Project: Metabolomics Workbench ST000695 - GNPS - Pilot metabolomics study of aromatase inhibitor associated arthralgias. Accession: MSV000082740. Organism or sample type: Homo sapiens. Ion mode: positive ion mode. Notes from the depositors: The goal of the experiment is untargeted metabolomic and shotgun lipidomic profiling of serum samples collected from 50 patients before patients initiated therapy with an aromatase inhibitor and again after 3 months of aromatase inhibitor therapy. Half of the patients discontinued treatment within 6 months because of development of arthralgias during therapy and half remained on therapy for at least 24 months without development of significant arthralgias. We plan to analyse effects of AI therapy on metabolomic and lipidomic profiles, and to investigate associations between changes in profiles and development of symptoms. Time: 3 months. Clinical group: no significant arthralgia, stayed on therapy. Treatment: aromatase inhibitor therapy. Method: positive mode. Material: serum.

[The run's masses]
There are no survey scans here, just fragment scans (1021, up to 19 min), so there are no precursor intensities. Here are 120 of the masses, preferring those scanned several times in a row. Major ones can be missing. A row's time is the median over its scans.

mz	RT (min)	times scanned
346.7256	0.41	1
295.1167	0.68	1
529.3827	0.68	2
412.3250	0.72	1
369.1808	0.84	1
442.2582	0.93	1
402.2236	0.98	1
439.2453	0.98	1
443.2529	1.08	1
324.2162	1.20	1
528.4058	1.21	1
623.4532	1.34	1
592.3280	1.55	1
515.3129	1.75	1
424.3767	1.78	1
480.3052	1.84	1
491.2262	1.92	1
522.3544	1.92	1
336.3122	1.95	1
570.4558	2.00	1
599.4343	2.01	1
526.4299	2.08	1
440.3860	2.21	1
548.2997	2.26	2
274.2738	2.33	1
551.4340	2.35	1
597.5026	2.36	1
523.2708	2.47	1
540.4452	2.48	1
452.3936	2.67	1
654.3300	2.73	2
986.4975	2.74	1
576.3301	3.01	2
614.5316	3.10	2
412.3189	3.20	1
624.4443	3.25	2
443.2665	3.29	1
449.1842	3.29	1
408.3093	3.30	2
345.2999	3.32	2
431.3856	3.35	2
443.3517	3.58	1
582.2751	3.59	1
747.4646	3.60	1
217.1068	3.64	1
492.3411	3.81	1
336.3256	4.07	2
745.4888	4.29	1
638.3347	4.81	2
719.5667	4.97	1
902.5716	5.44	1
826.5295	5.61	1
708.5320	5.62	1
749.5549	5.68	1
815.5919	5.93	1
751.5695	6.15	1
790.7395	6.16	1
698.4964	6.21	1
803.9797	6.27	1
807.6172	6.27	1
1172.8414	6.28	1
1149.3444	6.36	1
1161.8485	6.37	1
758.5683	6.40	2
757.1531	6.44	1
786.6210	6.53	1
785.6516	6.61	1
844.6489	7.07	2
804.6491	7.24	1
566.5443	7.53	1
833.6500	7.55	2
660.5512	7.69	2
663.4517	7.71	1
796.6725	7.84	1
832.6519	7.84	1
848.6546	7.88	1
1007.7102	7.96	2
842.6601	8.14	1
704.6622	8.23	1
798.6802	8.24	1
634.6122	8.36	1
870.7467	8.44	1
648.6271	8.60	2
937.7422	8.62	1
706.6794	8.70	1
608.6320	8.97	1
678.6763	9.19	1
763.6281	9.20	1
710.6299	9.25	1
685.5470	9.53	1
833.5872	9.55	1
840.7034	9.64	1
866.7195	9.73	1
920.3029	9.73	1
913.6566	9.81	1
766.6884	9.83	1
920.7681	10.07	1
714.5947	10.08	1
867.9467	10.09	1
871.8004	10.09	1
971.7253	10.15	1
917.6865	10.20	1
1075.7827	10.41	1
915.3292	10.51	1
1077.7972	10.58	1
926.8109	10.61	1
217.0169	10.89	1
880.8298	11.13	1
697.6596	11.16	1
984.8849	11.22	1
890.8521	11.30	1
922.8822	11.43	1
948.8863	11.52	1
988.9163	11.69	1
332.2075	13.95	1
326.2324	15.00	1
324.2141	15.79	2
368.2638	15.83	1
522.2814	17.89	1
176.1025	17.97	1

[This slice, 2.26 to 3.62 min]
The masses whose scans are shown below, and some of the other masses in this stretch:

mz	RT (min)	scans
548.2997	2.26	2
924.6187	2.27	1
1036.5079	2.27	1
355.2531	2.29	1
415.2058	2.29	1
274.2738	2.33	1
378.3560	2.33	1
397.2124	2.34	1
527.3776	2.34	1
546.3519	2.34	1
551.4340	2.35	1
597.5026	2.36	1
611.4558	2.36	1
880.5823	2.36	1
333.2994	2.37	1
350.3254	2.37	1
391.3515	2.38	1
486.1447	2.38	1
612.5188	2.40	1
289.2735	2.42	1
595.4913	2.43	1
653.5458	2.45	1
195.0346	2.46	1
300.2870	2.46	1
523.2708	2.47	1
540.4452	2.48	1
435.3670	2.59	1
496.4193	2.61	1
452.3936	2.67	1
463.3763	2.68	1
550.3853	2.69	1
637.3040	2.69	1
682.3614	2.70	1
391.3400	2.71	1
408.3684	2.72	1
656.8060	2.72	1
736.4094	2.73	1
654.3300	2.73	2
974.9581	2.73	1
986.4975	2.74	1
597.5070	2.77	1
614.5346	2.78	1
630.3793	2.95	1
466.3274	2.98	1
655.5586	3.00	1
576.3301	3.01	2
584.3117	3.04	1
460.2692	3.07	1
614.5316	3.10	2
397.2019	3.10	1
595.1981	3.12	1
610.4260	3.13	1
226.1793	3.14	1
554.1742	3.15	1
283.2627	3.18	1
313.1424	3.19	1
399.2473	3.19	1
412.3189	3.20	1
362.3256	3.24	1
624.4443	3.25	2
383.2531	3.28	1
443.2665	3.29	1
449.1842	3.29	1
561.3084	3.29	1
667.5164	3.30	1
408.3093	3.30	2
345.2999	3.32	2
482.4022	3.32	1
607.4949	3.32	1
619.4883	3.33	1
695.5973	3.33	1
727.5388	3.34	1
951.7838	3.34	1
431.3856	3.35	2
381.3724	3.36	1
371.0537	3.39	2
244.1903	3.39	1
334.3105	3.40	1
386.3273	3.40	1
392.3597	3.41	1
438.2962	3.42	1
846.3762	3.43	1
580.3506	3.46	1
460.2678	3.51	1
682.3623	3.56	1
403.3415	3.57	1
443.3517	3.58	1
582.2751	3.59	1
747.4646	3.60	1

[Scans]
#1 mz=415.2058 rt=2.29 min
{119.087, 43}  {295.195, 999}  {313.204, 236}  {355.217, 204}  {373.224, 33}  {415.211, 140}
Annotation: Tentative formulas, best first: C20H35N2O3S2+ 0.09. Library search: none.

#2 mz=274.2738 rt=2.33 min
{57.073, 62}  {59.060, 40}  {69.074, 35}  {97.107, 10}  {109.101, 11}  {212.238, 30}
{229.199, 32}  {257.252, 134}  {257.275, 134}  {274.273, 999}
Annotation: Ion formula probably C16H36NO2+.

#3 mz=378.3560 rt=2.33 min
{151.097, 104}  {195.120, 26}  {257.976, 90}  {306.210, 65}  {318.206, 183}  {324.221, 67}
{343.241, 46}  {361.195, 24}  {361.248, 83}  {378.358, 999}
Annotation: Ion formula probably C21H48NO4+. The call may need more than this one scan.

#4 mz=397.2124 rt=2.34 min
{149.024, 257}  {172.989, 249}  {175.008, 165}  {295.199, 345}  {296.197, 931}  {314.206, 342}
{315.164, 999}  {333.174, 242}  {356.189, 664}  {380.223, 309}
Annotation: Formula: undetermined. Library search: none.

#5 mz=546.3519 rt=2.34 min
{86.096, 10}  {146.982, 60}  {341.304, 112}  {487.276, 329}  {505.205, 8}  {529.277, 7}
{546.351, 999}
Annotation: Ion formula probably C26H54NNaO7P+. Another ion of the same compound would help confirm this.

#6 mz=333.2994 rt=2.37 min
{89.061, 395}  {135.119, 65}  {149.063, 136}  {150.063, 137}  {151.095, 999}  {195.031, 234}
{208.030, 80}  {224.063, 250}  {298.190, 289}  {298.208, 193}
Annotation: Ion formula C19H41O4+; adduct and structure open. A better scan would help confirm this.

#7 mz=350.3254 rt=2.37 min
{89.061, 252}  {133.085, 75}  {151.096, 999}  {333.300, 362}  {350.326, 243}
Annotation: Tentatively 2-[2-(2-tridecoxyethoxy)ethoxy]ethanol, CCCCCCCCCCCCCOCCOCCOCCO or a related isomer (C19H40O4, [M+NH4]+). (p = 0.51).
Peak formulas, by exact mass:
  151.096 C6H15O4+ (C13H29N lost)
  333.300 C19H41O4+ (NH3 lost)
  350.326 C19H44NO4+ precursor

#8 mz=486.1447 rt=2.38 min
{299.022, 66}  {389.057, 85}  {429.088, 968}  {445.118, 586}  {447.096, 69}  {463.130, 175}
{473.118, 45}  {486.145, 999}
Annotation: Reads as siloxane background ion. (p = 0.95)

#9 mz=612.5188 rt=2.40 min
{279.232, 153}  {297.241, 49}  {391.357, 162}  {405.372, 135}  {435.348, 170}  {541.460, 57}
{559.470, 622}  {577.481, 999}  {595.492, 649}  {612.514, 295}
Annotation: C36H70NO6+; most likely C36H66O6 as [M+NH4]+. No structure assigned. (p = 0.86).
Peak formulas, by exact mass:
  279.232 C18H31O2+
  297.241 C18H33O3+
  391.357 C26H47O2+
  405.372 C27H49O2+
  541.460 C36H61O3+
  559.470 C36H63O4+ (2 H2O + NH3 lost)
  577.481 C36H65O5+ (H2O + NH3 lost)
  595.492 C36H67O6+ (NH3 lost)
  612.514 C36H70NO6+ precursor

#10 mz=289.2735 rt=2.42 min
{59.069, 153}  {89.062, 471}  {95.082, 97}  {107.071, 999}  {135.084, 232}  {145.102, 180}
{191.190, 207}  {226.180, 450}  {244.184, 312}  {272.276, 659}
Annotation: Fragments with one fitting formula: 107.071 C4H11O3+. Formula: undetermined. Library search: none.

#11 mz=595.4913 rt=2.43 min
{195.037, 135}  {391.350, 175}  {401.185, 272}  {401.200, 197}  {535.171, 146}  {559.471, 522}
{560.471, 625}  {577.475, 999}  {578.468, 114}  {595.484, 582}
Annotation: Elutes with scan 9, and together they fit one molecule, C36H66O6, as [M+NH4]+ there and [M+H]+ here. From this scan alone: Precursor loses NH3 to 578.468, 2 H2O to 559.471. Formula: undetermined. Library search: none.

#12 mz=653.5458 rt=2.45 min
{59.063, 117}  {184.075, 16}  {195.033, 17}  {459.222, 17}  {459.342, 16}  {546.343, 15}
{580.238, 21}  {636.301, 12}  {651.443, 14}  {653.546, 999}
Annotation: Ion formula probably C38H73N2O6+. Another ion of the same compound would help confirm this.

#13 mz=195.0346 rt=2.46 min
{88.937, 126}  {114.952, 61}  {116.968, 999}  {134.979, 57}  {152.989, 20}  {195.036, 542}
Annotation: Reads as inorganic or metal-containing ion. (p = 0.80)

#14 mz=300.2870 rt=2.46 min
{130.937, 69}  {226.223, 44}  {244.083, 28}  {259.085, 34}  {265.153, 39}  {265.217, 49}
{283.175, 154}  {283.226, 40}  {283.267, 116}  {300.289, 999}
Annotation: Ion formula probably C18H38NO2+.

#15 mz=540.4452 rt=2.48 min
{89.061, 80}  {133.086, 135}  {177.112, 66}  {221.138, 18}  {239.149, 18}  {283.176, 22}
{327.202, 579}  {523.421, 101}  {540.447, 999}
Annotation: C28H62NO8+; most likely C28H58O8 as [M+NH4]+. No structure assigned. (p = 0.87).
Peak formulas, by exact mass:
  327.202 C14H31O8+
  523.421 C28H59O8+ (NH3 lost)
  540.447 C28H62NO8+ precursor
Structure candidates for C28H58O8 [M+NH4]+, most likely first:
  26% CCCCCCCCCCCCCCOCCOCCOCCOCCOCCOCCOCCO
  6% CCCCCCCCCCCCC(C)OCCOCCOCCOCCOCCOCCOCCO (in silico)
  68% not listed

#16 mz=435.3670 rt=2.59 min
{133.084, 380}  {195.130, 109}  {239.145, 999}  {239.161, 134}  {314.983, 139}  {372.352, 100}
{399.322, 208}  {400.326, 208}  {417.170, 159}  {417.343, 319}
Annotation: Ion formula probably C24H51O6+. A better scan would help confirm this.

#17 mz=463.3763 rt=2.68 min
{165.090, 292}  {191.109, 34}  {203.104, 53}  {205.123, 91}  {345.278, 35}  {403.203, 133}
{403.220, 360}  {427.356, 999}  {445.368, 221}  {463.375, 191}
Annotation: C29H51O4+; most likely C29H50O4 as [M+H]+. No structure assigned. (p = 0.88).
Peak formulas, by exact mass:
  165.090 C10H13O2+
  205.123 C13H17O2+
  427.356 C29H47O2+ (2 H2O lost)
  445.368 C29H49O3+ (H2O lost)
  463.375 C29H51O4+ precursor
Structure candidates for C29H50O4 [M+H]+, most likely first:
  46% Cc1c(C)c2c(c(C)c1O)CCC(C)(CCCC(C)CCCC(C)(O)CCCC(C)(C)O)O2
  9% CC1=C(C)C(=O)C(CCC(C)(O)CCCC(C)CCCC(C)CCCC(C)CO)=C(C)C1=O
  5% Cc1c(C)c2c(c(C)c1O)CCC(C)(CCCC(C)CC(O)CC(C)CCCC(C)(C)O)O2
  5% CC1=C(C)C(=O)C(CCC(C)(O)CCCC(C)CCCC(C)CCCC(C)(C)O)=C(C)C1=O
  3% Cc1c(C)c2c(c(C)c1O)CC(O)C(C)(CCCC(C)CCCC(C)CCCC(C)CO)O2 (in silico)
  32% not listed

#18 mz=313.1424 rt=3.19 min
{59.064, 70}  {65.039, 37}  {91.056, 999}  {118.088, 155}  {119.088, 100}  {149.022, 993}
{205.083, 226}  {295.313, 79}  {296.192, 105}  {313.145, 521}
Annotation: Ion formula probably C19H21O4+. A better scan would help confirm this.

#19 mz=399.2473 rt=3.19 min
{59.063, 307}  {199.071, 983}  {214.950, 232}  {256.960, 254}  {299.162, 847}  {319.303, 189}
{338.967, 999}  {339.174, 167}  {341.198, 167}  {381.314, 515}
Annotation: Ion formula C18H40O7P+; adduct and structure open. A better scan would help confirm this.

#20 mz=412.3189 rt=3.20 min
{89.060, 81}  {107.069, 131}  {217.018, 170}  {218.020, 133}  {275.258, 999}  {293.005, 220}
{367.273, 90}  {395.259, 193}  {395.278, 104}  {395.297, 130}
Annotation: Fragments with one fitting formula: 107.069 C4H11O3+, 89.060 C4H9O2+. Formula: undetermined. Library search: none.

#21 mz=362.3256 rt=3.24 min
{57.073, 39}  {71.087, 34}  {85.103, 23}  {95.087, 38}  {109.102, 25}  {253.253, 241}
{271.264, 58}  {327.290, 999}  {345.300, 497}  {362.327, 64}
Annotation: Likely the lipid MG 17:0 (C20H40O4, [M+NH4]+). (p = 0.83).
Peak formulas, by exact mass:
  253.253 C17H33O+
  271.264 C17H35O2+ (C3H9NO2 lost)
  327.290 C20H39O3+ (H2O + NH3 lost)
  345.300 C20H41O4+ (NH3 lost)
  362.327 C20H44NO4+ precursor

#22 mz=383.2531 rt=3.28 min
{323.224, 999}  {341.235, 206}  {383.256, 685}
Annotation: Elutes with scan 21, and together they fit one molecule, C20H40O4, as [M+NH4]+ there and [M+K]+ here. That would make the ion C20H40KO4+.

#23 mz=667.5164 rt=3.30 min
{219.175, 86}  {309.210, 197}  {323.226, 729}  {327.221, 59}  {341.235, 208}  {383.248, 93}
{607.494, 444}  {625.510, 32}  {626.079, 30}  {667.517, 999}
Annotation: Tentative formulas, best first: C36H77O6P2+ 0.30. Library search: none.

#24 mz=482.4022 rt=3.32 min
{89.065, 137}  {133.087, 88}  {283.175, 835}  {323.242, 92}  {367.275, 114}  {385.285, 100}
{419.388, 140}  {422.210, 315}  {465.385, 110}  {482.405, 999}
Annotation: C25H56NO7+; most likely C25H52O7 as [M+NH4]+. No structure assigned. A better scan would help confirm this. (p = 0.89).
Peak formulas, by exact mass:
  283.175 C12H27O7+ (C13H29N lost)
  323.242 C16H35O6+ (C9H21NO lost)
  482.405 C25H56NO7+ precursor
Structure candidates for C25H52O7 [M+NH4]+, most likely first:
  16% CCCCCCCCCCCCCOCCOCCOCCOCCOCCOCCO
  4% CCCCCCCCCCCC(C)OCCOCCOCCOCCOCCOCCO (in silico)
  80% not listed

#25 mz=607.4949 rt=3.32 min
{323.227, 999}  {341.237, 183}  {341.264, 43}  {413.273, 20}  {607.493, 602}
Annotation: Ion formula probably C37H67O6+. A better scan would help confirm this. Some main peaks are unassigned, so the spectrum may be mixed.

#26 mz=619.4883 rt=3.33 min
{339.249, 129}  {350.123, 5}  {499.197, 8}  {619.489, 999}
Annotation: Ion formula probably C36H68NaO6+. (p = 0.55).
Peak formulas, by exact mass:
  339.249 C18H36NaO4+
  619.489 C36H68NaO6+ precursor

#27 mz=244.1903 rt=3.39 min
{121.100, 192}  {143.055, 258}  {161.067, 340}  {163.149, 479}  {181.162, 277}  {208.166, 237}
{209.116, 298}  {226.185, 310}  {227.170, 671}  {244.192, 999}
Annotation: Ion formula probably C13H26NO3+. Some main peaks are unassigned, so the spectrum may be mixed.

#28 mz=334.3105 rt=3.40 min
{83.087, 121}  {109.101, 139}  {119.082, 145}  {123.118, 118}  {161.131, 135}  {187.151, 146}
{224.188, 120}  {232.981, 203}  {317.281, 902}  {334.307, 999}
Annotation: Fragments with one fitting formula: 123.118 C9H15+, 109.101 C8H13+. Formula: undetermined. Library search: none.

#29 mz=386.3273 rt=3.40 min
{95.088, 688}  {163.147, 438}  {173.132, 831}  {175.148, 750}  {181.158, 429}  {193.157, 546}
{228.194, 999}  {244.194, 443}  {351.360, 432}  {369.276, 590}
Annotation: Ion formula probably C22H44NO4+. A better scan would help confirm this. Some main peaks are unassigned, so the spectrum may be mixed.

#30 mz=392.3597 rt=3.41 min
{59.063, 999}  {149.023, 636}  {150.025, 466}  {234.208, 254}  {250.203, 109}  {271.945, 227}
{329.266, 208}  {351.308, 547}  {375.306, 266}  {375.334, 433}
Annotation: Precursor loses NH3 to 375.334. Formula: undetermined. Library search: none.

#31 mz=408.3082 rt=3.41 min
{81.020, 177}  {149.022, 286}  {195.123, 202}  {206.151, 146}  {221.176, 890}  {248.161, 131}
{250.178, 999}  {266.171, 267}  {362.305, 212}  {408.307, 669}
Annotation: Ion formula probably C22H43NNaO4+. Another ion of the same compound would help confirm this. (p = 0.66).
Peak formulas, by exact mass:
  206.151 C11H21NNaO+
  221.176 C11H25O4+ (C11H18NNa lost)
  248.161 C13H23NNaO2+ (C9H20O2 lost)
  250.178 C13H25NNaO2+ (C9H18O2 lost)
  266.171 C13H25NNaO3+ (C9H18O lost)
  362.305 C21H41NNaO2+ (CH2O2 lost)
  408.307 C22H43NNaO4+ precursor

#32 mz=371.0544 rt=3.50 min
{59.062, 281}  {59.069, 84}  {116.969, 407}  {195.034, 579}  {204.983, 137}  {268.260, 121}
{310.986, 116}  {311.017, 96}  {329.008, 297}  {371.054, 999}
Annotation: Precursor loses C3H6 to 329.008. Fragments with one fitting formula: 59.062 C2H7N2+. Formula: undetermined. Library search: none.

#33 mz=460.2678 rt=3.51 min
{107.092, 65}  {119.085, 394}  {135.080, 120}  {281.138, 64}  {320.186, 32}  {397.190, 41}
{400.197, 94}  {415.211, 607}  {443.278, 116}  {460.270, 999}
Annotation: Ion formula probably C26H38NO6+. (p = 0.59).
Peak formulas, by exact mass:
  119.085 C9H11+
  135.080 C9H11O+
  281.138 C15H21O5+ (C11H17NO lost)
  320.186 C18H26NO4+ (C8H12O2 lost)
  415.211 C24H31O6+ (C2H7N lost)
  460.270 C26H38NO6+ precursor

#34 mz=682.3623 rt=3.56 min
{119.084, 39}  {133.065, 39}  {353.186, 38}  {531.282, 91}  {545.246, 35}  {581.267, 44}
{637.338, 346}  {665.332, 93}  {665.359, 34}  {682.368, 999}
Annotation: Formula: undetermined. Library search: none.

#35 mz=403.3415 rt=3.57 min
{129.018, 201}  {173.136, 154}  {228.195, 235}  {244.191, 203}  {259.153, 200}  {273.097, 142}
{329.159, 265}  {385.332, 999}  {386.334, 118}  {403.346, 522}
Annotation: Ion formula C23H47O5+; adduct and structure open. A better scan would help confirm this.

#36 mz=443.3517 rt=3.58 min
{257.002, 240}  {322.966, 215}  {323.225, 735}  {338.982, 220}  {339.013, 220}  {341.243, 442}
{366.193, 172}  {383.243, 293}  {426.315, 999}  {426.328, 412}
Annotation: Precursor loses NH3 to 426.328. Formula: undetermined. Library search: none.

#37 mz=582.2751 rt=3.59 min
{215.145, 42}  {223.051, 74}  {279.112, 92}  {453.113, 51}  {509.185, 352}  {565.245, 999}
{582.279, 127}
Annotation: Ion formula probably C29H46NO7P2+. (p = 0.59).
Peak formulas, by exact mass:
  279.112 C8H25O6P2+
  509.185 C25H35O7P2+ (C4H11N lost)
  565.245 C29H43O7P2+ (NH3 lost)
  582.279 C29H46NO7P2+ precursor

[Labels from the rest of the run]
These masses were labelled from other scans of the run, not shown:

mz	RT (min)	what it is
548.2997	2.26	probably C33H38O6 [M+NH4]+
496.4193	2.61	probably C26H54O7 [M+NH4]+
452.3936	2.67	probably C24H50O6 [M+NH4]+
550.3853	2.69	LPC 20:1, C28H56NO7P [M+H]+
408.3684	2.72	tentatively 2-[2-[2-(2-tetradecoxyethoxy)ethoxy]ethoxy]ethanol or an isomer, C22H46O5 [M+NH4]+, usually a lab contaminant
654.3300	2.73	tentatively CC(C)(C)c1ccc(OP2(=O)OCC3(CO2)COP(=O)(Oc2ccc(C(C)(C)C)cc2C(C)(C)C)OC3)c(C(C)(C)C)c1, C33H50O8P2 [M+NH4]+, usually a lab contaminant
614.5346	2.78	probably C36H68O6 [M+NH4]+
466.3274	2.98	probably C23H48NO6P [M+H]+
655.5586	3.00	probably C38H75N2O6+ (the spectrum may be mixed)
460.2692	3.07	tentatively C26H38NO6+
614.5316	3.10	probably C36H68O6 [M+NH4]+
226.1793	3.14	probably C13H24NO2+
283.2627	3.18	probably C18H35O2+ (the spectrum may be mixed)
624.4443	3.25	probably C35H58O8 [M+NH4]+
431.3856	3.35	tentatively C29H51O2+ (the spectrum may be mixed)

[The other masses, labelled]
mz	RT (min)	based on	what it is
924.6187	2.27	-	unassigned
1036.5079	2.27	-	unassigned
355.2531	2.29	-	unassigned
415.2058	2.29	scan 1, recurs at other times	unassigned (perhaps background, or a peak's tail)
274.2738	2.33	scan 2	tentatively C16H36NO2+
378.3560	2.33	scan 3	tentatively C21H48NO4+
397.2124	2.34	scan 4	unassigned
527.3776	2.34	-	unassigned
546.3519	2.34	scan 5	tentatively C26H54NNaO7P+
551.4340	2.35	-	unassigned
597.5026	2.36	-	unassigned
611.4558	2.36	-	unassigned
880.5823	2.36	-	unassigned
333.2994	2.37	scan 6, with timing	probably [M+H]+ of the molecule that gives 350.3254 (tentatively 2-[2-(2-tridecoxyethoxy)ethoxy]ethanol or an isomer), usually a lab contaminant
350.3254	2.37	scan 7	tentatively 2-[2-(2-tridecoxyethoxy)ethoxy]ethanol or an isomer, C19H40O4 [M+NH4]+, usually a lab contaminant
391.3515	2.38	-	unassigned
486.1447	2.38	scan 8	probably a siloxane background ion
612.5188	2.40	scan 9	probably C36H66O6 [M+NH4]+
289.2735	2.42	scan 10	unassigned
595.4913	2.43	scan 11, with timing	probably [M+H]+ of the molecule that gives 612.5188 (C36H66O6)
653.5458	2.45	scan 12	tentatively C38H73N2O6+
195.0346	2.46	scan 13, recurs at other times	probably an inorganic or metal-containing ion (perhaps background, or a peak's tail)
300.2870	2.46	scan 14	tentatively C18H38NO2+
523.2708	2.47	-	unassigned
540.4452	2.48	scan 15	probably C28H58O8 [M+NH4]+
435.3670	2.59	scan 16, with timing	probably [M+H]+ of the molecule that gives 452.3936 (C24H50O6)
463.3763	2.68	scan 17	probably C29H50O4 [M+H]+
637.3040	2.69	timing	probably [M+H]+ of the molecule that gives 654.3300 (C33H50O8P2), usually a lab contaminant
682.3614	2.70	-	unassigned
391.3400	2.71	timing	probably [M+H]+ of the molecule that gives 408.3684 (C22H46O5), usually a lab contaminant
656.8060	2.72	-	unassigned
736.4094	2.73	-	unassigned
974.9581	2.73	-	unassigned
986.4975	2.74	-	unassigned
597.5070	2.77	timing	probably [M+H]+ of the molecule that gives 614.5346 (C36H68O6)
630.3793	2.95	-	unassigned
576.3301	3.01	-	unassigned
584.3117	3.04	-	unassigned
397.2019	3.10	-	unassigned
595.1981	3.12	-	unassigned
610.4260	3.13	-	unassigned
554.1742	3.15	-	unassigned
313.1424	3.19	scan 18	tentatively C19H21O4+
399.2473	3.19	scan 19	probably C18H40O7P+
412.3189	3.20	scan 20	unassigned
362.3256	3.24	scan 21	likely MG 17:0, C20H40O4 [M+NH4]+
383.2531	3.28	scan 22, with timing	probably [M+K]+ of the molecule that gives 362.3256 (likely MG 17:0)
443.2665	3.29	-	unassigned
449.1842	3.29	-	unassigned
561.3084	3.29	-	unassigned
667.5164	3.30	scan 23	unassigned
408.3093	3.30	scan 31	tentatively C22H43NNaO4+
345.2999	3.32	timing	probably [M+H]+ of the molecule that gives 362.3256 (likely MG 17:0)
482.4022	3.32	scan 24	probably C25H52O7 [M+NH4]+
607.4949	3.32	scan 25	tentatively C37H67O6+ (the spectrum may be mixed)
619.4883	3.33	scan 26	tentatively C36H68NaO6+
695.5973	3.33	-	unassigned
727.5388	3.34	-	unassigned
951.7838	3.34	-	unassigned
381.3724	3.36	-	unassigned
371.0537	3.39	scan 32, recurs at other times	unassigned (perhaps background, or a peak's tail)
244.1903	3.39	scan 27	tentatively C13H26NO3+ (the spectrum may be mixed)
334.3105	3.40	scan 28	unassigned
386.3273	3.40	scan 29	tentatively C22H44NO4+ (the spectrum may be mixed)
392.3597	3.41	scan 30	unassigned
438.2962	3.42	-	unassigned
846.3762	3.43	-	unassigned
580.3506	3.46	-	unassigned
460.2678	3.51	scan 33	tentatively C26H38NO6+
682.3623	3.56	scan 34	unassigned
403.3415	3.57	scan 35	probably C23H47O5+
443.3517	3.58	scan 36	unassigned
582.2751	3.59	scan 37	tentatively C29H46NO7P2+
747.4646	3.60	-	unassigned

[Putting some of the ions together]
- At 2.37 min, 2 masses probably come from one molecule, tentatively 2-[2-(2-tridecoxyethoxy)ethoxy]ethanol or an isomer (C19H40O4), usually a lab contaminant: 350.3254 [M+NH4]+ and 333.2994 [M+H]+.
- At 2.40 min, 2 masses probably come from one molecule, C36H66O6: 612.5188 [M+NH4]+ and 595.4913 [M+H]+.
- At 2.67 min, 2 masses probably come from one molecule, C24H50O6: 452.3936 [M+NH4]+ and 435.3670 [M+H]+.
- At 2.72 min, 2 masses probably come from one molecule, tentatively 2-[2-[2-(2-tetradecoxyethoxy)ethoxy]ethoxy]ethanol or an isomer (C22H46O5), usually a lab contaminant: 408.3684 [M+NH4]+ and 391.3400 [M+H]+.
- At 2.73 min, 2 masses probably come from one molecule, tentatively CC(C)(C)c1ccc(OP2(=O)OCC3(CO2)COP(=O)(Oc2ccc(C(C)(C)C)cc2C(C)(C)C)OC3)c(C(C)(C)C)c1 (C33H50O8P2), usually a lab contaminant: 654.3300 [M+NH4]+ and 637.3040 [M+H]+.
- At 2.78 min, 2 masses probably come from one molecule, C36H68O6: 614.5346 [M+NH4]+ and 597.5070 [M+H]+.
- At 3.24 min, 3 masses probably come from one molecule, likely MG 17:0 (C20H40O4): 362.3256 [M+NH4]+, 345.2999 [M+H]+ and 383.2531 [M+K]+.